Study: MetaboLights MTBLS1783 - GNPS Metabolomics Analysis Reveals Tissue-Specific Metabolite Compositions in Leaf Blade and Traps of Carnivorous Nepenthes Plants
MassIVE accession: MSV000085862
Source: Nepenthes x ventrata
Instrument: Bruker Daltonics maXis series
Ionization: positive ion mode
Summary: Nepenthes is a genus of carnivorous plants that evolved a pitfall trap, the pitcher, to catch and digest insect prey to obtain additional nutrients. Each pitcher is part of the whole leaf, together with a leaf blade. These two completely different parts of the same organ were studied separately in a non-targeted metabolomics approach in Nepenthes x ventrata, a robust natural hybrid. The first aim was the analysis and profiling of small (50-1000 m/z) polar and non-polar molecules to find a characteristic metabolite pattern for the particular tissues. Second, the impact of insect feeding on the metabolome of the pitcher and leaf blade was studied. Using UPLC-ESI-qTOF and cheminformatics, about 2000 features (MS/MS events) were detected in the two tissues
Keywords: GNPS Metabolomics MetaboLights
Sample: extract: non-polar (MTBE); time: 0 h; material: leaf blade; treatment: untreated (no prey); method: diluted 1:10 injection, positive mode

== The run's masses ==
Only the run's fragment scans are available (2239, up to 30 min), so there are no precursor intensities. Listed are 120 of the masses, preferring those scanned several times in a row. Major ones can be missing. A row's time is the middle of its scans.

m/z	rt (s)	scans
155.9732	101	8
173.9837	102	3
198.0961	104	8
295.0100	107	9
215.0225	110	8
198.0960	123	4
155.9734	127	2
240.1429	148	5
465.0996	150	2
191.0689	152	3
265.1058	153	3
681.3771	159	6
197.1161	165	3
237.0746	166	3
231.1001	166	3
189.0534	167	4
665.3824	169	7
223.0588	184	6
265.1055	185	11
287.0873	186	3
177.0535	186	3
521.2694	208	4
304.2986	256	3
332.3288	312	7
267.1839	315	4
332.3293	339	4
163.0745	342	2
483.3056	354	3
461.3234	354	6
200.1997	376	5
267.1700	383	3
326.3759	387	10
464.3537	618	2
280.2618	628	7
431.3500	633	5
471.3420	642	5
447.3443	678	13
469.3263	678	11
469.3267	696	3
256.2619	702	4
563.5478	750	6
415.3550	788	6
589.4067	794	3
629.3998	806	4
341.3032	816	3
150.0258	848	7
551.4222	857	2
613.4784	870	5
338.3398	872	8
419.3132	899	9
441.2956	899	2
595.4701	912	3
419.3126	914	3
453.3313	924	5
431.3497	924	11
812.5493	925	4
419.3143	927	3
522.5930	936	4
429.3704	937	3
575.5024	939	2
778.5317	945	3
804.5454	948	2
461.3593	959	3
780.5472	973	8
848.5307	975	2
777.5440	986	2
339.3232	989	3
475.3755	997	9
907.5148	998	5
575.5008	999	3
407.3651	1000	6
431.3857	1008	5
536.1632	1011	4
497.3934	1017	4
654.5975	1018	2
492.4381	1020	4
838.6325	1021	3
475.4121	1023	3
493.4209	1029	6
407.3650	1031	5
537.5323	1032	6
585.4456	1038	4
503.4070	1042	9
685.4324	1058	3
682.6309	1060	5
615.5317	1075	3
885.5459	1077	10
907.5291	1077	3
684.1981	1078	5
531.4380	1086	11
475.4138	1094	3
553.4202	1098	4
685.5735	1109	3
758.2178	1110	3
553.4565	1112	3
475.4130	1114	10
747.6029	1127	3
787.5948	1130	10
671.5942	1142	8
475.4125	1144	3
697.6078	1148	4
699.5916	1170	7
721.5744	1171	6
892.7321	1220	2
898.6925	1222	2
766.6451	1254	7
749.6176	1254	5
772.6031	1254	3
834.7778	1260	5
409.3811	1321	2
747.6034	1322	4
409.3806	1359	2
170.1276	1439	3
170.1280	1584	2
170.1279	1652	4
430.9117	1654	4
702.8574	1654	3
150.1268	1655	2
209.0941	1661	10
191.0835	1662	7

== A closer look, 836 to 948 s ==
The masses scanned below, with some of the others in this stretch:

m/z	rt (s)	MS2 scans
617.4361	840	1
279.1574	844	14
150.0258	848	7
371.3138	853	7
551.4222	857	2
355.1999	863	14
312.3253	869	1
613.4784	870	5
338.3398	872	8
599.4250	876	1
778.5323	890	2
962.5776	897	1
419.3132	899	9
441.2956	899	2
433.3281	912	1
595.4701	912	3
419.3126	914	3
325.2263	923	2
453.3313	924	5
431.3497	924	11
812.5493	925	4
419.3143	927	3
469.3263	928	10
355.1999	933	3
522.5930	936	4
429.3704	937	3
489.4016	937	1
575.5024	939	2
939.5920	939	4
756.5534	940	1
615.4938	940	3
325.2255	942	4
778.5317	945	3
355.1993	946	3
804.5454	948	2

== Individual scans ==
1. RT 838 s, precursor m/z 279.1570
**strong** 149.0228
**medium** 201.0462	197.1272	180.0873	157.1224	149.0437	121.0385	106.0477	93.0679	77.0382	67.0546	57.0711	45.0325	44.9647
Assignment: Composition C16H23O4+; not identified further. Estimated probability 0.99.
Chance of each structure for C16H22O4 [M+H]+: Dibutyl phthalate, CCCCOC(=O)c1ccccc1C(=O)OCCCC: 26%; Diisobutyl phthalate, CC(C)COC(=O)c1ccccc1C(=O)OCC(C)C: 7%; Octyl hydrogen phthalate, CCCCCCCCOC(=O)c1ccccc1C(=O)O: 5%; 2-Methyl butyl propyl phthalate, CCCOC(=O)c1ccccc1C(=O)OCC(C)CC: 3%; other: 59%
Peaks: 45.0325 C2H5O+; 67.0546 C5H7+; 77.0382 C6H5+; 149.0228 C8H5O3+; 157.1224 C9H17O2+

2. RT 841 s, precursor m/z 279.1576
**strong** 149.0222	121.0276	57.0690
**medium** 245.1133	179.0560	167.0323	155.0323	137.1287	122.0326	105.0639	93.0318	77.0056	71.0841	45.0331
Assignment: Ion C16H23O4+, likely [M+H]+ of C16H22O4; structure open. Estimated probability 0.93. Class: Benzene and substituted derivatives.
Chance of each structure for C16H22O4 [M+H]+: Octyl hydrogen phthalate, CCCCCCCCOC(=O)c1ccccc1C(=O)O: 19%; Diisobutyl phthalate, CC(C)COC(=O)c1ccccc1C(=O)OCC(C)C: 9%; Dibutyl phthalate, CCCCOC(=O)c1ccccc1C(=O)OCCCC: 5%; other: 67%
Peaks: 45.0331 C2H5O+; 57.0690 C4H9+; 121.0276 C7H5O2+; 149.0222 C8H5O3+

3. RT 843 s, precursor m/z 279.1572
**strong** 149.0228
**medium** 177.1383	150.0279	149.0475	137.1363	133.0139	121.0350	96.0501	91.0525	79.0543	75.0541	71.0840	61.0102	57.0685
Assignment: Ion C16H23O4+, likely [M+H]+ of C16H22O4; structure open. Estimated probability 0.90.
Chance of each structure for C16H22O4 [M+H]+: Octyl hydrogen phthalate, CCCCCCCCOC(=O)c1ccccc1C(=O)O: 22%; Dibutyl phthalate, CCCCOC(=O)c1ccccc1C(=O)OCCCC: 6%; MEHP, CCCCC(CC)COC(=O)c1ccccc1C(=O)O: 5%; other: 67%
Peaks: 79.0543 C6H7+; 149.0228 C8H5O3+

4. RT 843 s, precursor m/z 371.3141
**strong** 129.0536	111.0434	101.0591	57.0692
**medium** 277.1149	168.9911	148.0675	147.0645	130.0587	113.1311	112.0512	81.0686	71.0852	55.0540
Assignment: Formula C22H42O4, ion [M+H]+. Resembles Di(2-ethylhexyl) adipate (CCCCC(CC)COC(=O)CCCCC(=O)OCC(CC)CCCC) but not peak for peak; possibly an isomer.
Peaks: 55.0540 C4H7+; 57.0692 C4H9+; 71.0852 C5H11+; 101.0591 C5H9O2+; 111.0434 C6H7O2+; 129.0536 C6H9O3+; 147.0645 C6H11O4+

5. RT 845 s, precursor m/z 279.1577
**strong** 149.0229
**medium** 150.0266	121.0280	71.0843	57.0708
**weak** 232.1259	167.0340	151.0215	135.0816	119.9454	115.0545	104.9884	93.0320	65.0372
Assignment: Ion C16H23O4+, likely [M+H]+ of C16H22O4; structure open. Estimated probability 0.94.
Peaks: 121.0280 C7H5O2+; 149.0229 C8H5O3+

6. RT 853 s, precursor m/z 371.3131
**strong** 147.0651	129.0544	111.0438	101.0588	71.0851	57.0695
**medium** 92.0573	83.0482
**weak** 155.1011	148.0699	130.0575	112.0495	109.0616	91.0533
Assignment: [M+H]+ of C22H42O4. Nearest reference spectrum Di(2-ethylhexyl) adipate, CCCCC(CC)COC(=O)CCCCC(=O)OCC(CC)CCCC; the fit is partial, so an isomer is as likely.
Peaks: 57.0695 C4H9+; 71.0851 C5H11+; 83.0482 C5H7O+; 101.0588 C5H9O2+; 111.0438 C6H7O2+; 129.0544 C6H9O3+; 147.0651 C6H11O4+

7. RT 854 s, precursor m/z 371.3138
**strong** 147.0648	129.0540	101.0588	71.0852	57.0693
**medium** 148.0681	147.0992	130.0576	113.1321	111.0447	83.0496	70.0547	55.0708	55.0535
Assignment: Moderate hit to Di(2-ethylhexyl) adipate, CCCCC(CC)COC(=O)CCCCC(=O)OCC(CC)CCCC; C22H42O4 as [M+H]+. The formula is firmer than the structure.
Peaks: 55.0535 C4H7+; 57.0693 C4H9+; 71.0852 C5H11+; 101.0588 C5H9O2+; 111.0447 C6H7O2+; 129.0540 C6H9O3+; 147.0648 C6H11O4+

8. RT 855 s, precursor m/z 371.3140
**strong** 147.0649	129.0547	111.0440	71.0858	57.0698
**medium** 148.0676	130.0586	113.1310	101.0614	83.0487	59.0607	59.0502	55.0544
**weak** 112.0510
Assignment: Tentative: Di(2-ethylhexyl) adipate (C22H42O4, [M+H]+), CCCCC(CC)COC(=O)CCCCC(=O)OCC(CC)CCCC, or a close isomer.
Peaks: 55.0544 C4H7+; 57.0698 C4H9+; 71.0858 C5H11+; 83.0487 C5H7O+; 111.0440 C6H7O2+; 129.0547 C6H9O3+; 147.0649 C6H11O4+

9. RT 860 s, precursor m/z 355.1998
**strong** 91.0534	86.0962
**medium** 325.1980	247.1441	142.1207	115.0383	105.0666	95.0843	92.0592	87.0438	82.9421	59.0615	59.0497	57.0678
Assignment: Composition C21H27N2O3+; not identified further. Estimated probability 0.97.
Peaks: 59.0497 C3H7O+; 86.0962 C5H12N+; 87.0438 C4H7O2+; 91.0534 C7H7+; 95.0843 C7H11+; 105.0666 C3H9N2O2+; 115.0383 C5H7O3+; 247.1441 C14H19N2O2+

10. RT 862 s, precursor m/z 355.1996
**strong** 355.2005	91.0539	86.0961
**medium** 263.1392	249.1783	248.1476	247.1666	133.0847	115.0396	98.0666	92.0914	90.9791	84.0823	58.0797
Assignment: Composition C21H27N2O3+; not identified further. Estimated probability 0.91.
Peaks: 86.0961 C5H12N+; 91.0539 C7H7+; 115.0396 C5H7O3+; 263.1392 C14H19N2O3+; 355.2005 C21H27N2O3+ precursor

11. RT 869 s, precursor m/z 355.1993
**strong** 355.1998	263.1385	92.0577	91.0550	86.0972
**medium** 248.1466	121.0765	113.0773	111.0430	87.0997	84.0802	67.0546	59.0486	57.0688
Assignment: Composition C21H27N2O3+; not identified further. Estimated probability 0.91.
Peaks: 57.0688 C4H9+; 59.0486 C3H7O+; 67.0546 C5H7+; 84.0802 C5H10N+; 86.0972 C5H12N+; 91.0550 C7H7+; 111.0430 C6H7O2+; 121.0765 C7H9N2+; 263.1385 C14H19N2O3+; 355.1998 C21H27N2O3+ precursor

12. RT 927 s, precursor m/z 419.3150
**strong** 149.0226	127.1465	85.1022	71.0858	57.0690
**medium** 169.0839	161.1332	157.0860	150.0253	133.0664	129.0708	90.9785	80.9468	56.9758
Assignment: Ion C26H43O4+, likely [M+H]+ of C26H42O4; structure open. This scan alone may not settle the call. Estimated probability 0.77.
Chance of each structure for C26H42O4 [M+H]+: Diisononyl phthalate, CC(C)CCCCCCOC(=O)c1ccccc1C(=O)OCCCCCCC(C)C: 31%; Octyl decyl phthalate, CCCCCCCCCCOC(=O)c1ccccc1C(=O)OCCCCCCCC: 4%; Dinonyl phthalate, CCCCCCCCCOC(=O)c1ccccc1C(=O)OCCCCCCCCC: 3%; 2-(15-methylheptadecoxycarbonyl)benzoic acid, CCC(C)CCCCCCCCCCCCCCOC(=O)c1ccccc1C(=O)O: 3%; 2-octadecoxycarbonylbenzoic acid, CCCCCCCCCCCCCCCCCCOC(=O)c1ccccc1C(=O)O: 3%; other: 56%
Peaks: 57.0690 C4H9+; 71.0858 C5H11+; 149.0226 C8H5O3+; 157.0860 C8H13O3+

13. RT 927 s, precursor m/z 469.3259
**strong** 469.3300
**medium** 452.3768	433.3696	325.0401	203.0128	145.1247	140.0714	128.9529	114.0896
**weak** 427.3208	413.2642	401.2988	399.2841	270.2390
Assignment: Ion formula probably C28H46NaO4+. This scan alone may not settle the call.

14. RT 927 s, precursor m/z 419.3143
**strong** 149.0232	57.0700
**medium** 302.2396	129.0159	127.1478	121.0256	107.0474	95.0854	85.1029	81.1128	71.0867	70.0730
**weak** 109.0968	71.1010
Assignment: Composition C26H43O4+; not identified further. This scan alone may not settle the call. Estimated probability 0.97.
Chance of each structure for C26H42O4 [M+H]+: Diisononyl phthalate, CC(C)CCCCCCOC(=O)c1ccccc1C(=O)OCCCCCCC(C)C: 26%; bis(2,2-dimethylheptyl) benzene-1,2-dicarboxylate, CCCCCC(C)(C)COC(=O)c1ccccc1C(=O)OCC(C)(C)CCCCC: 6%; bis(4,5-dimethylheptyl) benzene-1,2-dicarboxylate, CCC(C)C(C)CCCOC(=O)c1ccccc1C(=O)OCCCC(C)C(C)CC: 5%; CCCC(C)(C)CCCOC(=O)c1ccccc1C(=O)OCCCC(C)CC(C)C: 5%; 2-(15-methylheptadecoxycarbonyl)benzoic acid, CCC(C)CCCCCCCCCCCCCCOC(=O)c1ccccc1C(=O)O: 4%; other: 54%
Peaks: 57.0700 C4H9+; 95.0854 C7H11+; 127.1478 C9H19+; 149.0232 C8H5O3+

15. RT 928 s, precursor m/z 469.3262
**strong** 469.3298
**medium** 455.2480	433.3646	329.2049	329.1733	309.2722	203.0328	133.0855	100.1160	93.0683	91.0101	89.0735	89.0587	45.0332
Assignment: Ion formula probably C28H46NaO4+. This scan alone may not settle the call.

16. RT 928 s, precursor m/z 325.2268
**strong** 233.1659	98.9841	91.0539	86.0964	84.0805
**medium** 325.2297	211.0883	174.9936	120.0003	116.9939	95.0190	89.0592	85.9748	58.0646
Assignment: Likely Denatonium, CC[N+](CC)(CC(=O)Nc1c(C)cccc1C)Cc1ccccc1 (C21H29N2O, [M]+). This scan alone may not settle the call. Estimated probability 0.71.
Chance of each structure for C21H29N2O [M]+: Denatonium, CC[N+](CC)(CC(=O)Nc1c(C)cccc1C)Cc1ccccc1: 71%; other: 29%
Peaks: 58.0646 C3H8N+; 84.0805 C5H10N+; 86.0964 C5H12N+; 91.0539 C7H7+ benzyl/tropylium; 325.2297 C21H29N2O+ precursor

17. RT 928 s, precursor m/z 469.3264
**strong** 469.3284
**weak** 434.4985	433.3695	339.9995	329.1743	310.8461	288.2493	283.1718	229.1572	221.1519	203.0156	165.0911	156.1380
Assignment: Ion formula probably C28H46NaO4+. This scan alone may not settle the call.

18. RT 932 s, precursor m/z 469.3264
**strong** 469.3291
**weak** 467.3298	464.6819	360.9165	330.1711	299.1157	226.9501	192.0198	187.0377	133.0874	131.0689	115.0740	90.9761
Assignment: Ion formula probably C28H46NaO4+. This scan alone may not settle the call.

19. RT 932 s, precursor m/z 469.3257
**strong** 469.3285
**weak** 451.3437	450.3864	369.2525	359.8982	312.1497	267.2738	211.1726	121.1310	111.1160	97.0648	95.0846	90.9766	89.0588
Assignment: Ion formula probably C28H46NaO4+. This scan alone may not settle the call.

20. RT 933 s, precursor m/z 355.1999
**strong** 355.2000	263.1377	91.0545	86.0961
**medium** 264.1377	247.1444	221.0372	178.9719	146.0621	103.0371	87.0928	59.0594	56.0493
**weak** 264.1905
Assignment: Composition C21H27N2O3+; not identified further. This scan alone may not settle the call. Estimated probability 0.97.
Peaks: 56.0493 C3H6N+; 59.0594 C2H7N2+; 86.0961 C5H12N+; 91.0545 C7H7+; 247.1444 C14H19N2O2+; 263.1377 C14H19N2O3+; 264.1377 C18H18NO+; 355.2000 C21H27N2O3+ precursor

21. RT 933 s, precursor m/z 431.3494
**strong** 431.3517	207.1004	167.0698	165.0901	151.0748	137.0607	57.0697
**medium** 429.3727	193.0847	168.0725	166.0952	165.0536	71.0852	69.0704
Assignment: Ion formula probably C28H47O3+. Estimated probability 0.78.
Chance of each structure for C28H46O3 [M+H]+: CC(=CCC1=C(O)C(C)=C(C)C(=O)C1=O)CCCC(C)CCCC(C)CCCC(C)C: 9%; CC1=C(C)C2=C(CCC(C)(CCCC(C)CCCC(C)CCCC(C)C)O2)C(=O)C1=O: 7%; COC1=C(CC=C(C)CCCC(C)CCCC(C)CCCC(C)C)C(=O)C(C)=CC1=O: 4%; Cc1c(O)cc2c(c1C)OC(C)(CCCC(C)CCCC(C)CCCC(C)C)CC2=O: 3%; other: 77%
Peaks: 57.0697 C4H9+; 69.0704 C5H9+; 71.0852 C5H11+; 151.0748 C9H11O2+; 165.0536 C9H9O3+; 165.0901 C10H13O2+; 167.0698 C9H11O3+; 193.0847 C11H13O3+; 207.1004 C12H15O3+; 431.3517 C28H47O3+ precursor

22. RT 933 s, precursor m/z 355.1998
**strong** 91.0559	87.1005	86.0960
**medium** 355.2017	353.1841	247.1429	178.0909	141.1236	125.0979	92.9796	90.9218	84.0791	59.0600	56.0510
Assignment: Composition C21H27N2O3+; not identified further. This scan alone may not settle the call. Estimated probability 0.97.
Peaks: 59.0600 C2H7N2+; 86.0960 C5H12N+; 247.1429 C14H19N2O2+; 355.2017 C21H27N2O3+ precursor

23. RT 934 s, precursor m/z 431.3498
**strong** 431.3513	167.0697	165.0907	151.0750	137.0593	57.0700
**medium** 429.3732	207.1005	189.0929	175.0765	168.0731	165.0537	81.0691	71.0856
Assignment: Ion formula probably C28H47O3+. Estimated probability 0.78.
Chance of each structure for C28H46O3 [M+H]+: CC(=CCC1=C(O)C(C)=C(C)C(=O)C1=O)CCCC(C)CCCC(C)CCCC(C)C: 9%; CC1=C(C)C2=C(CCC(C)(CCCC(C)CCCC(C)CCCC(C)C)O2)C(=O)C1=O: 7%; COC1=C(CC=C(C)CCCC(C)CCCC(C)CCCC(C)C)C(=O)C(C)=CC1=O: 4%; Cc1c(O)cc2c(c1C)OC(C)(CCCC(C)CCCC(C)CCCC(C)C)CC2=O: 3%; other: 77%
Peaks: 57.0700 C4H9+; 71.0856 C5H11+; 81.0691 C6H9+; 137.0593 C8H9O2+; 151.0750 C9H11O2+; 165.0537 C9H9O3+; 165.0907 C10H13O2+; 167.0697 C9H11O3+; 207.1005 C12H15O3+; 431.3513 C28H47O3+ precursor

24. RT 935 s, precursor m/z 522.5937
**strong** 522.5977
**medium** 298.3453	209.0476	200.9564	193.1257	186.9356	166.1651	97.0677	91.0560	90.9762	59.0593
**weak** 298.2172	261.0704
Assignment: Composition C36H76N+; not identified further.

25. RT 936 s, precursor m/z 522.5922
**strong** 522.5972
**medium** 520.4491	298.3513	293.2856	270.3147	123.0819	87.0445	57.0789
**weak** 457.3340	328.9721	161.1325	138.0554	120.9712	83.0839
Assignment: Ion formula probably C36H76N+. This scan alone may not settle the call.

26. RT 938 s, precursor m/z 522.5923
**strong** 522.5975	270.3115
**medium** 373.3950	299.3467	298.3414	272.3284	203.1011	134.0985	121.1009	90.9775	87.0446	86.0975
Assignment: Composition C36H76N+; not identified further. This scan alone may not settle the call.

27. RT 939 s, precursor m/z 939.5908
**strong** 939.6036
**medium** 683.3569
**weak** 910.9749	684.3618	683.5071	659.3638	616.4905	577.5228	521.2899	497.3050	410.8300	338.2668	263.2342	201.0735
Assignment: Ion formula probably C51H88O13P+. This scan alone may not settle the call.

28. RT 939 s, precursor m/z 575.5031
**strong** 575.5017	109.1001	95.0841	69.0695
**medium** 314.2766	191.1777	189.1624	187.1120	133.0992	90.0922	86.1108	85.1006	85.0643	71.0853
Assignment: Composition C37H67O4+; not identified further. This scan alone may not settle the call.

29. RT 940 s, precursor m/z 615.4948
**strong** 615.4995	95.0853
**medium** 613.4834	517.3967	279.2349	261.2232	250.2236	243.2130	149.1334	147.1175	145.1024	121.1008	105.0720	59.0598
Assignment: Ion formula probably C39H67O5+.

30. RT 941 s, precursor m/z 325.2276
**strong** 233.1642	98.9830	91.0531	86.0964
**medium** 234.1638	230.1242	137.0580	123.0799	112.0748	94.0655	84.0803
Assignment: Likely Denatonium, CC[N+](CC)(CC(=O)Nc1c(C)cccc1C)Cc1ccccc1 (C21H29N2O, [M]+). Estimated probability 0.87.
Chance of each structure for C21H29N2O [M]+: Denatonium, CC[N+](CC)(CC(=O)Nc1c(C)cccc1C)Cc1ccccc1: 87%; other: 13%
Peaks: 84.0803 C5H10N+; 86.0964 C5H12N+; 91.0531 C7H7+ benzyl/tropylium; 94.0655 C6H8N+; 112.0748 C6H10NO+; 123.0799 C8H11O+; 233.1642 C14H21N2O+

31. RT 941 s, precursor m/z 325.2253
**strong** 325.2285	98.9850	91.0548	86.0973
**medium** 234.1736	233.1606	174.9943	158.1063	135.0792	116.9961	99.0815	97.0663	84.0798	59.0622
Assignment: Likely Denatonium, CC[N+](CC)(CC(=O)Nc1c(C)cccc1C)Cc1ccccc1 (C21H29N2O, [M]+). This scan alone may not settle the call. Estimated probability 0.80.
Chance of each structure for C21H29N2O [M]+: Denatonium, CC[N+](CC)(CC(=O)Nc1c(C)cccc1C)Cc1ccccc1: 80%; other: 20%
Peaks: 84.0798 C5H10N+; 91.0548 C7H7+ benzyl/tropylium; 135.0792 C9H11O+; 325.2285 C21H29N2O+ precursor

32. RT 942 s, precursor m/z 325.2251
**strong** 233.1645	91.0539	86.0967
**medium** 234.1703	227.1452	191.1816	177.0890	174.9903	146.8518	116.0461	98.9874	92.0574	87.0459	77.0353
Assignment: Likely Denatonium, CC[N+](CC)(CC(=O)Nc1c(C)cccc1C)Cc1ccccc1 (C21H29N2O, [M]+). Estimated probability 0.87.
Chance of each structure for C21H29N2O [M]+: Denatonium, CC[N+](CC)(CC(=O)Nc1c(C)cccc1C)Cc1ccccc1: 87%; other: 13%
Peaks: 86.0967 C5H12N+; 91.0539 C7H7+ benzyl/tropylium; 233.1645 C14H21N2O+

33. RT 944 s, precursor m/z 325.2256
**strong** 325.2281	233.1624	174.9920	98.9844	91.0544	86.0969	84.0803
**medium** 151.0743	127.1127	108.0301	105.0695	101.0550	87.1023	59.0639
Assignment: Likely Denatonium, CC[N+](CC)(CC(=O)Nc1c(C)cccc1C)Cc1ccccc1 (C21H29N2O, [M]+). Estimated probability 0.85.
Chance of each structure for C21H29N2O [M]+: Denatonium, CC[N+](CC)(CC(=O)Nc1c(C)cccc1C)Cc1ccccc1: 85%; other: 15%
Peaks: 84.0803 C5H10N+; 86.0969 C5H12N+; 91.0544 C7H7+ benzyl/tropylium; 105.0695 C8H9+ (piece *c1c(C)cccc1C); 325.2281 C21H29N2O+ precursor

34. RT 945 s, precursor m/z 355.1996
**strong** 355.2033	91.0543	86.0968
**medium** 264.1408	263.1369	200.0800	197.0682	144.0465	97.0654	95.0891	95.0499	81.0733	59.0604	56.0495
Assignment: Ion formula probably C21H27N2O3+. This scan alone may not settle the call. Estimated probability 0.81.
Peaks: 56.0495 C3H6N+; 59.0604 C2H7N2+; 86.0968 C5H12N+; 91.0543 C7H7+; 97.0654 C6H9O+; 355.2033 C21H27N2O3+ precursor

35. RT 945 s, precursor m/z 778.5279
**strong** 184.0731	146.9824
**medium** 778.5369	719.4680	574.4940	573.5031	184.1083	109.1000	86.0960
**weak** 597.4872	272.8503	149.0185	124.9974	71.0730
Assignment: Composition C42H78NNaO8P+; not identified further. This scan alone may not settle the call. Estimated probability 0.94.
Peaks: 86.0960 C5H12N+; 109.1000 C8H13+; 146.9824 C2H5NaO4P+; 573.5031 C41H65O+; 778.5369 C42H78NNaO8P+ precursor

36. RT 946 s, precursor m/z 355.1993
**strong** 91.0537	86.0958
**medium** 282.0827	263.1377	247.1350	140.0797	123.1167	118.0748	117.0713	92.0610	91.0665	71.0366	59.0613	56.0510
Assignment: Ion formula probably C21H27N2O3+. This scan alone may not settle the call. Estimated probability 0.81.
Peaks: 86.0958 C5H12N+; 91.0537 C7H7+; 123.1167 C9H15+; 263.1377 C14H19N2O3+

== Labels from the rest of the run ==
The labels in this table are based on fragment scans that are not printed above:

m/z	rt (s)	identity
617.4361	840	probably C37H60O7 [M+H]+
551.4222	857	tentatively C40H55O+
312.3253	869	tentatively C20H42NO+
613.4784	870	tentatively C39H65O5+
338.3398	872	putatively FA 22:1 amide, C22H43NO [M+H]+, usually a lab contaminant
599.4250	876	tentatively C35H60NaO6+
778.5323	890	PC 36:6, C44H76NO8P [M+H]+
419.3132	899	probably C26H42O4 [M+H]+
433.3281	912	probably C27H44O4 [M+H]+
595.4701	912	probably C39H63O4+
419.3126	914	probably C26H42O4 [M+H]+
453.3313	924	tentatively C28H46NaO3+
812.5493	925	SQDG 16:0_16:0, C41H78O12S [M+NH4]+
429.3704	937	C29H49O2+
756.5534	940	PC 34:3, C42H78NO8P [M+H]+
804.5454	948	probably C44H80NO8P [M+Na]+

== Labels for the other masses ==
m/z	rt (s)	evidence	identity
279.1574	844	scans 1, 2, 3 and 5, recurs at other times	probably C16H22O4 [M+H]+ (perhaps background, or a peak's tail)
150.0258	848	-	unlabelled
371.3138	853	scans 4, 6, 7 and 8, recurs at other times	tentatively Di(2-ethylhexyl) adipate or an isomer, C22H42O4 [M+H]+, usually a lab contaminant (perhaps background, or a peak's tail)
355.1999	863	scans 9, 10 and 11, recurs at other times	C21H27N2O3+ (perhaps background, or a peak's tail)
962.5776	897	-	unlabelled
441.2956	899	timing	probably [M+Na]+ of the molecule that gives 419.3132 (C26H42O4)
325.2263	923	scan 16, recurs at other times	likely Denatonium, C21H29N2O [M]+, usually a lab contaminant (perhaps background, or a peak's tail)
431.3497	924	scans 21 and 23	tentatively C28H47O3+
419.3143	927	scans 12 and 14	probably C26H42O4 [M+H]+
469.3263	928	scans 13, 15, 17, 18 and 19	tentatively C28H46NaO4+
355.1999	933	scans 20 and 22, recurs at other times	probably C21H27N2O3+ (perhaps background, or a peak's tail)
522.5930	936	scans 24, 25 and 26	probably C36H76N+
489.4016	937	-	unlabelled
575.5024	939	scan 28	probably C37H67O4+
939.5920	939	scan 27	tentatively C51H88O13P+
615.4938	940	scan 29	tentatively C39H67O5+
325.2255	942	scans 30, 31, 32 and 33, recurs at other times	likely Denatonium, C21H29N2O [M]+, usually a lab contaminant (perhaps background, or a peak's tail)
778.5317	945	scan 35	probably C42H78NNaO8P+
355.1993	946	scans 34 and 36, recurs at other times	tentatively C21H27N2O3+ (perhaps background, or a peak's tail)

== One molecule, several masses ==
- At 899 s, 2 masses probably come from one molecule, C26H42O4: 419.3132 [M+H]+ and 441.2956 [M+Na]+.